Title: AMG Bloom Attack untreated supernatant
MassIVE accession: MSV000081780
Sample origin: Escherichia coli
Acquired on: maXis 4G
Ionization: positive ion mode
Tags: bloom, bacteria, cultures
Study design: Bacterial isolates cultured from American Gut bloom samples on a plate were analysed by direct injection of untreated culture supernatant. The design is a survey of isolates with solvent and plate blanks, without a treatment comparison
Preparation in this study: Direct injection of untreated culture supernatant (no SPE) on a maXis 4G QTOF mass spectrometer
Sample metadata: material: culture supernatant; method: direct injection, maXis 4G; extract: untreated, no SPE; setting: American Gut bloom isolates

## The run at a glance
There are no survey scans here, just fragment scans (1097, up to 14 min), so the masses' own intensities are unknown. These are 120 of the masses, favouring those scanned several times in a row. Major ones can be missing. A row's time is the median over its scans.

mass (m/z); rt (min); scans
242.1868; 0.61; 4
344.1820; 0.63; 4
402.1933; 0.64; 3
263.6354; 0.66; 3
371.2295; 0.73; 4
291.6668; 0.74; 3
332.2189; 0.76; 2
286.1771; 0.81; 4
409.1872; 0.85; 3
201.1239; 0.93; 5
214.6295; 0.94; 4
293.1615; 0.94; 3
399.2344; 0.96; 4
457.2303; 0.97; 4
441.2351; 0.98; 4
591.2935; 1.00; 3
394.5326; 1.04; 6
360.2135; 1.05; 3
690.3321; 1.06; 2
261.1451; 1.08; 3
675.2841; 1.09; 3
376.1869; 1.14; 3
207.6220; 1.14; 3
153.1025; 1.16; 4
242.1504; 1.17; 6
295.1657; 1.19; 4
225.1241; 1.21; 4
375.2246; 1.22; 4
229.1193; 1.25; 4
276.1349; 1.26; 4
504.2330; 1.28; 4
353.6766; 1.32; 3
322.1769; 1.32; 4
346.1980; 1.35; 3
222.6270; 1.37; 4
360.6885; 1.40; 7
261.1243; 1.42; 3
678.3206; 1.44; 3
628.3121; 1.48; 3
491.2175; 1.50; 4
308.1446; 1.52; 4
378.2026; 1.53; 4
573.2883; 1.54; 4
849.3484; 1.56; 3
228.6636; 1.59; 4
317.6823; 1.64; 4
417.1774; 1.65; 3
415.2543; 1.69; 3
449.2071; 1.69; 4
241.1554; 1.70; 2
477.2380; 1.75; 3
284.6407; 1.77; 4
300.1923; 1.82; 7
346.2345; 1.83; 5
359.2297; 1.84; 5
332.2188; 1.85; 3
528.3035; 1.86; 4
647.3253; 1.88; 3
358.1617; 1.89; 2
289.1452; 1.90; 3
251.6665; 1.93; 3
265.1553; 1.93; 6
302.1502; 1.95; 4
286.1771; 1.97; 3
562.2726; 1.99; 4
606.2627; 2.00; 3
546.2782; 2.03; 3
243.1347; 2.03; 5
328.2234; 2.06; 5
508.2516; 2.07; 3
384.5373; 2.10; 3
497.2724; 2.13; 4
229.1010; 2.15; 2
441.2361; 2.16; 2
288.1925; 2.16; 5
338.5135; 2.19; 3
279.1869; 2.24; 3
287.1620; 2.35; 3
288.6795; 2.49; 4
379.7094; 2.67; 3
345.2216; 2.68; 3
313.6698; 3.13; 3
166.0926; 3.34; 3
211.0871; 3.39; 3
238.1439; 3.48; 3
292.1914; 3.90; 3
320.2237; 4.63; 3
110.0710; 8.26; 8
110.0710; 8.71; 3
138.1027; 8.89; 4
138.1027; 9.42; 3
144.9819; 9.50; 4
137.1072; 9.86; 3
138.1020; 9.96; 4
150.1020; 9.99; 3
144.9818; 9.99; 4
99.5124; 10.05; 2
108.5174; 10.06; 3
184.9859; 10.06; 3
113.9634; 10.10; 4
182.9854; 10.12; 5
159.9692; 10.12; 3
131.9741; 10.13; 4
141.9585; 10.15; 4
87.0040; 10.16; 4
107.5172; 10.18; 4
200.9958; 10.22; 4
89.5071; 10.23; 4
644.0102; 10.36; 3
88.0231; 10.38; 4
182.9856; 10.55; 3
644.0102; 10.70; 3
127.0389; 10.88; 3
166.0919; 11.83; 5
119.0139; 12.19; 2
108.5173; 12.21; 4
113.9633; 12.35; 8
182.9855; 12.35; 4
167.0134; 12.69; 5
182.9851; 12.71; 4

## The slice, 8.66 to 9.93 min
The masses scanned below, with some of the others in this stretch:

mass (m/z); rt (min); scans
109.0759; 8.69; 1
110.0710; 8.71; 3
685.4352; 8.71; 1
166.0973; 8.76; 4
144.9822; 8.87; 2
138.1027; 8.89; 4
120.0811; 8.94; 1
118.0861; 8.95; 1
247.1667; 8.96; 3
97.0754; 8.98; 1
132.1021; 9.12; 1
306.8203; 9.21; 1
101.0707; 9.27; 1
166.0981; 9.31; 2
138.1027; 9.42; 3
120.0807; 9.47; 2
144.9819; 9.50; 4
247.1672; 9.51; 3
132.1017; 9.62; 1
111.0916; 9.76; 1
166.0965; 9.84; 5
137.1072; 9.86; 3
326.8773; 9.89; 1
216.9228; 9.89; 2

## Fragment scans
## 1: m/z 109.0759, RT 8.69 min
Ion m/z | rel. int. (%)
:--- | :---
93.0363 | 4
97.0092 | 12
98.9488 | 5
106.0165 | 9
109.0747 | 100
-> Ion formula probably C6H9N2+. This scan alone may not settle the call.

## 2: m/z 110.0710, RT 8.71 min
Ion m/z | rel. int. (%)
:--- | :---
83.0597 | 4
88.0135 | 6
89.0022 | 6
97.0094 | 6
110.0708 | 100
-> Ion formula probably C5H8N3+. This scan alone may not settle the call.

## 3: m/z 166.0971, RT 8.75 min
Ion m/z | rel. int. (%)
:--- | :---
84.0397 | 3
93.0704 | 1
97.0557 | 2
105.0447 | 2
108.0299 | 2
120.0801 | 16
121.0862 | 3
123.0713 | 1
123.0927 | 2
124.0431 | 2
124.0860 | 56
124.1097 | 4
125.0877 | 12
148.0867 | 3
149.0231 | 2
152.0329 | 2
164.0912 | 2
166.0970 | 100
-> C8H12N3O+; most likely C8H11N3O as [M+H]+. No structure assigned. This scan alone may not settle the call.
Peak formulas, by exact mass:
124.0860 C6H10N3+
148.0867 C8H10N3+
166.0970 C8H12N3O+ precursor
Candidates for C8H11N3O [M+H]+, with the chance of each:
N-(2,5-dimethylpyrimidin-4-yl)acetamide, CC(=O)Nc1nc(C)ncc1C (in silico): 7%
N-(4,6-dimethylpyrimidin-2-yl)acetamide, CC(=O)Nc1nc(C)cc(C)n1: 3%
not listed: 90%

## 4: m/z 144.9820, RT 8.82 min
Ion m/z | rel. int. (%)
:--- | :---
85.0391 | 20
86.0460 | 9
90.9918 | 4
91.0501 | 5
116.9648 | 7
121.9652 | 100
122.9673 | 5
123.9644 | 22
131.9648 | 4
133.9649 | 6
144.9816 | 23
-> Likely inorganic or metal-containing ion.

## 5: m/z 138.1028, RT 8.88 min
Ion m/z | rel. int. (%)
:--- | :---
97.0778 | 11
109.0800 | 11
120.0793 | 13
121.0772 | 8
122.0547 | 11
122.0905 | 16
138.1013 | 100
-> Ion formula probably C7H12N3+.

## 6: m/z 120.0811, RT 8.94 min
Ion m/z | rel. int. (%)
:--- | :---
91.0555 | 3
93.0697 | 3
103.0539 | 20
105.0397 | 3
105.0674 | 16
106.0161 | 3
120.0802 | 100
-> Ion formula C8H10N+; adduct and structure open. This scan alone may not settle the call.

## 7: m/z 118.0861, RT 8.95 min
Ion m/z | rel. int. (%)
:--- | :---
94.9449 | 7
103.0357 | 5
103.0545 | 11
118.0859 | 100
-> Ion formula C5H12NO2+; adduct and structure open.

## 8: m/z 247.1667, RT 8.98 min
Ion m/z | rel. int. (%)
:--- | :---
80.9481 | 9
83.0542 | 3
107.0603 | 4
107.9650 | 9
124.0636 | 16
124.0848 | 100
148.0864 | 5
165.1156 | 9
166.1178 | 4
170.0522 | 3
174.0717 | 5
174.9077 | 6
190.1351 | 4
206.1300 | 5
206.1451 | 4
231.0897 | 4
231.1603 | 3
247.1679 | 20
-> Ion formula probably C12H19N6+. This scan alone may not settle the call. Some main peaks are unassigned, so the spectrum may be mixed.

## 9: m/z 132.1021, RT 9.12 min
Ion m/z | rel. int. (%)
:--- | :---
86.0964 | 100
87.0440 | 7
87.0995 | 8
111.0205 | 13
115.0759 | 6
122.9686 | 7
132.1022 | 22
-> Tentatively Leucine, CC(C)CC(N)C(=O)O or a related isomer (C6H13NO2, [M+H]+). Class: Carboxylic acids and derivatives.
Peak formulas, by exact mass:
86.0964 C5H12N+
87.0440 C4H7O2+
115.0759 C6H11O2+
132.1022 C6H14NO2+ precursor

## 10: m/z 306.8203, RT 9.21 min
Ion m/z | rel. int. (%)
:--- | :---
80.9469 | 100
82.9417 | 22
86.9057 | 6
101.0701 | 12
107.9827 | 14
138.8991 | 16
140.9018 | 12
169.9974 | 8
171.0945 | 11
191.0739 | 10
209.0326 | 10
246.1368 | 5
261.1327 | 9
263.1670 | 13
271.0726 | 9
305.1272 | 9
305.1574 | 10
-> Likely inorganic or metal-containing ion. This scan alone may not settle the call.

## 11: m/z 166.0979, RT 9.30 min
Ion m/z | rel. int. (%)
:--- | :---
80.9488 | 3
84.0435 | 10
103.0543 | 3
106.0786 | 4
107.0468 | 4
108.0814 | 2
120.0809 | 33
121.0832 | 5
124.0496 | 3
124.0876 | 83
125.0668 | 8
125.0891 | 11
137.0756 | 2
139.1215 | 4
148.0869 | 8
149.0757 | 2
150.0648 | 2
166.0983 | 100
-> C8H12N3O+; most likely C8H11N3O as [M+H]+. No structure assigned.
Peak formulas, by exact mass:
84.0435 C4H6NO+
124.0876 C6H10N3+
148.0869 C8H10N3+
166.0983 C8H12N3O+ precursor
Candidates for C8H11N3O [M+H]+, with the chance of each:
N-(2,5-dimethylpyrimidin-4-yl)acetamide, CC(=O)Nc1nc(C)ncc1C (in silico): 8%
N-(4,6-dimethylpyrimidin-2-yl)acetamide, CC(=O)Nc1nc(C)cc(C)n1: 3%
not listed: 89%

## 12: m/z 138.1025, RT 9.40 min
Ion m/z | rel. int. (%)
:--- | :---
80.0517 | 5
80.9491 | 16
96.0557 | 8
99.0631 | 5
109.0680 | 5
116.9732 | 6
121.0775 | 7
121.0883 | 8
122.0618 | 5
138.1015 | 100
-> C7H12N3+; most likely C7H11N3 as [M+H]+. No structure assigned.

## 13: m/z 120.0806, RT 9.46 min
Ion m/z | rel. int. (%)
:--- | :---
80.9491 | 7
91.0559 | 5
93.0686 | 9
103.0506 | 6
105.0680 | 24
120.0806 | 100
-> Ion formula probably C8H10N+. This scan alone may not settle the call.

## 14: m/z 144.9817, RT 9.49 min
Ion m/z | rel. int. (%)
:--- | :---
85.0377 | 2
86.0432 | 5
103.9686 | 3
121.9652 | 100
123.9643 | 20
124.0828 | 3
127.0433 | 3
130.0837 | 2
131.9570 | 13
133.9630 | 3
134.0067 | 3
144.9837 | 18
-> Likely inorganic or metal-containing ion.

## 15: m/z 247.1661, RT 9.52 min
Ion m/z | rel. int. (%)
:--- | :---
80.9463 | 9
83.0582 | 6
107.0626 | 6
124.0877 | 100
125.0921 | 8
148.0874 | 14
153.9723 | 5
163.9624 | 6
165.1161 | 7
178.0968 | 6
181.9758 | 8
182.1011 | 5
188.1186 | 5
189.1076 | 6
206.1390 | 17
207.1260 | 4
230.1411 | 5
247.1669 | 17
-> Ion formula probably C11H23N2O4+.
Peak formulas, by exact mass:
148.0874 C10H12O+•
206.1390 C9H20NO4+
247.1669 C11H23N2O4+ precursor

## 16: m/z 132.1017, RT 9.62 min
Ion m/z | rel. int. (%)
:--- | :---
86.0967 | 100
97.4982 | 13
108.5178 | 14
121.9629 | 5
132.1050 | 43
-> Tentatively Leucine, CC(C)CC(N)C(=O)O or a related isomer (C6H13NO2, [M+H]+). This scan alone may not settle the call.
Peak formulas, by exact mass:
86.0967 C5H12N+

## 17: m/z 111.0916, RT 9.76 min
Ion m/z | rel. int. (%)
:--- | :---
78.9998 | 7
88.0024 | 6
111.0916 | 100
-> Ion formula probably C6H11N2+. This scan alone may not settle the call.

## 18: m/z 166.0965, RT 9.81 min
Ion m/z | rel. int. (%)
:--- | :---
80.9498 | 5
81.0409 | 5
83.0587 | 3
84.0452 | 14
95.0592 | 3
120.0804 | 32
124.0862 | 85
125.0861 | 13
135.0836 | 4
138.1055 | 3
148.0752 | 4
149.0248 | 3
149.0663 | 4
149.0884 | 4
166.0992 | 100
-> Mass differences fit C2H2O to 124.0862. By mass alone: 124.0862 C6H10N3+, 120.0804 C8H10N+. No formula scored well. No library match.

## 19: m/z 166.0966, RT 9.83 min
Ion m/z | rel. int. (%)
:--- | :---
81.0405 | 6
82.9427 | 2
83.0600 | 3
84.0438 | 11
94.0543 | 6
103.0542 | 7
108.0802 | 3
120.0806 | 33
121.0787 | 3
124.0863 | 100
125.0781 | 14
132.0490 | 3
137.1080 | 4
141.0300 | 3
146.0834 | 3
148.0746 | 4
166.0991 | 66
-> Mass differences fit C2H2O to 124.0863. By mass alone: 124.0863 C6H10N3+, 120.0806 C8H10N+, 84.0438 C4H6NO+. No formula scored well. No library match.

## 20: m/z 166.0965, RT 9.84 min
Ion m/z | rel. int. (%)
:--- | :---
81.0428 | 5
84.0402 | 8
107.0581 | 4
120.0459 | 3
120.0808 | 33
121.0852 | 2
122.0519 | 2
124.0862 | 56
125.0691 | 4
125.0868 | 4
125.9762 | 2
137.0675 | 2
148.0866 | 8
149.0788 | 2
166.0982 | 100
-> Mass differences fit H2O to 148.0866, C2H2O to 124.0862. By mass alone: 148.0866 C8H10N3+, 124.0862 C6H10N3+, 120.0808 C8H10N+. No formula scored well. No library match.

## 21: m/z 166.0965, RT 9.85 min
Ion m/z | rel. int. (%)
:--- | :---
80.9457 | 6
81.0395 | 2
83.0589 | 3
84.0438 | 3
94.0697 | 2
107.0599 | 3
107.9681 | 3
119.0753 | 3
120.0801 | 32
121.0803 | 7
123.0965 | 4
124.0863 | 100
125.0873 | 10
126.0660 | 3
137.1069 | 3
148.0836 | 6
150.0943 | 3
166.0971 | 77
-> Mass differences fit C2H2O to 124.0863. By mass alone: 124.0863 C6H10N3+, 120.0801 C8H10N+. No formula scored well. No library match.

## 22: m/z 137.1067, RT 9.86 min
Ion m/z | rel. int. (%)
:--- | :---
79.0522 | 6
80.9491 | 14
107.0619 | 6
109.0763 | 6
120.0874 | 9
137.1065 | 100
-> Ion formula probably C8H13N2+. This scan alone may not settle the call.

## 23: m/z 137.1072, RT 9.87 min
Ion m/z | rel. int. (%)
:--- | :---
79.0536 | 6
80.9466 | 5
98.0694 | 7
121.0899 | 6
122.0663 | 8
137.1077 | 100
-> Ion formula probably C8H13N2+.

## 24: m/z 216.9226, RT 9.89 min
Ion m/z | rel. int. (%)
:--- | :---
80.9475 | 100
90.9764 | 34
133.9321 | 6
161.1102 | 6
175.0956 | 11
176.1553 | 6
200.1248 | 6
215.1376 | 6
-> Likely salt cluster ion: C2H2O4ClNa4+.

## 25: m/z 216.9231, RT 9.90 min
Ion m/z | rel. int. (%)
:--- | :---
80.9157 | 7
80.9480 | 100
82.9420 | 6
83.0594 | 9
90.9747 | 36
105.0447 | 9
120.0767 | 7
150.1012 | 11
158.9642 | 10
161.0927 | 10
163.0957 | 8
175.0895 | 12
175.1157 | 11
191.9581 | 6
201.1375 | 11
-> Likely salt cluster ion: C2H2O4ClNa4+.

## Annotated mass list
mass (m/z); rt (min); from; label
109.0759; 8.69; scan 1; tentatively C6H9N2+
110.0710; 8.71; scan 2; tentatively C5H8N3+
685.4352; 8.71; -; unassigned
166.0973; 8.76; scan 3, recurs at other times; probably C8H11N3O [M+H]+ (perhaps background, or a peak's tail)
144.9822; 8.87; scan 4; probably an inorganic or metal-containing ion
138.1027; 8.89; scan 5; tentatively C7H12N3+
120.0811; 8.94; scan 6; probably C8H10N+
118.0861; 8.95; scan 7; probably C5H12NO2+
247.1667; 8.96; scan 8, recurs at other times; tentatively C12H19N6+ (the spectrum may be mixed) (perhaps background, or a peak's tail)
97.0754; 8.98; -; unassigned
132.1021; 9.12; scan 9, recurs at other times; tentatively Leucine or an isomer, C6H13NO2 [M+H]+ (perhaps background, or a peak's tail)
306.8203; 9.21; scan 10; probably an inorganic or metal-containing ion
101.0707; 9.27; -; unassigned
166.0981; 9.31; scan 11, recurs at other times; probably C8H11N3O [M+H]+ (perhaps background, or a peak's tail)
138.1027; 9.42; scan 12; probably C7H11N3 [M+H]+
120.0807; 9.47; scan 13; tentatively C8H10N+
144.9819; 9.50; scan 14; probably an inorganic or metal-containing ion
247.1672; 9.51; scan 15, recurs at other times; tentatively C11H23N2O4+ (perhaps background, or a peak's tail)
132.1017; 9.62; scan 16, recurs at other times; tentatively Leucine or an isomer, C6H13NO2 [M+H]+ (perhaps background, or a peak's tail)
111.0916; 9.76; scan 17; tentatively C6H11N2+
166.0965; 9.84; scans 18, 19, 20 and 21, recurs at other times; unassigned (perhaps background, or a peak's tail)
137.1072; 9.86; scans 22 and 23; tentatively C8H13N2+
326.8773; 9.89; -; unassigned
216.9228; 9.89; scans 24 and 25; probably a salt cluster ion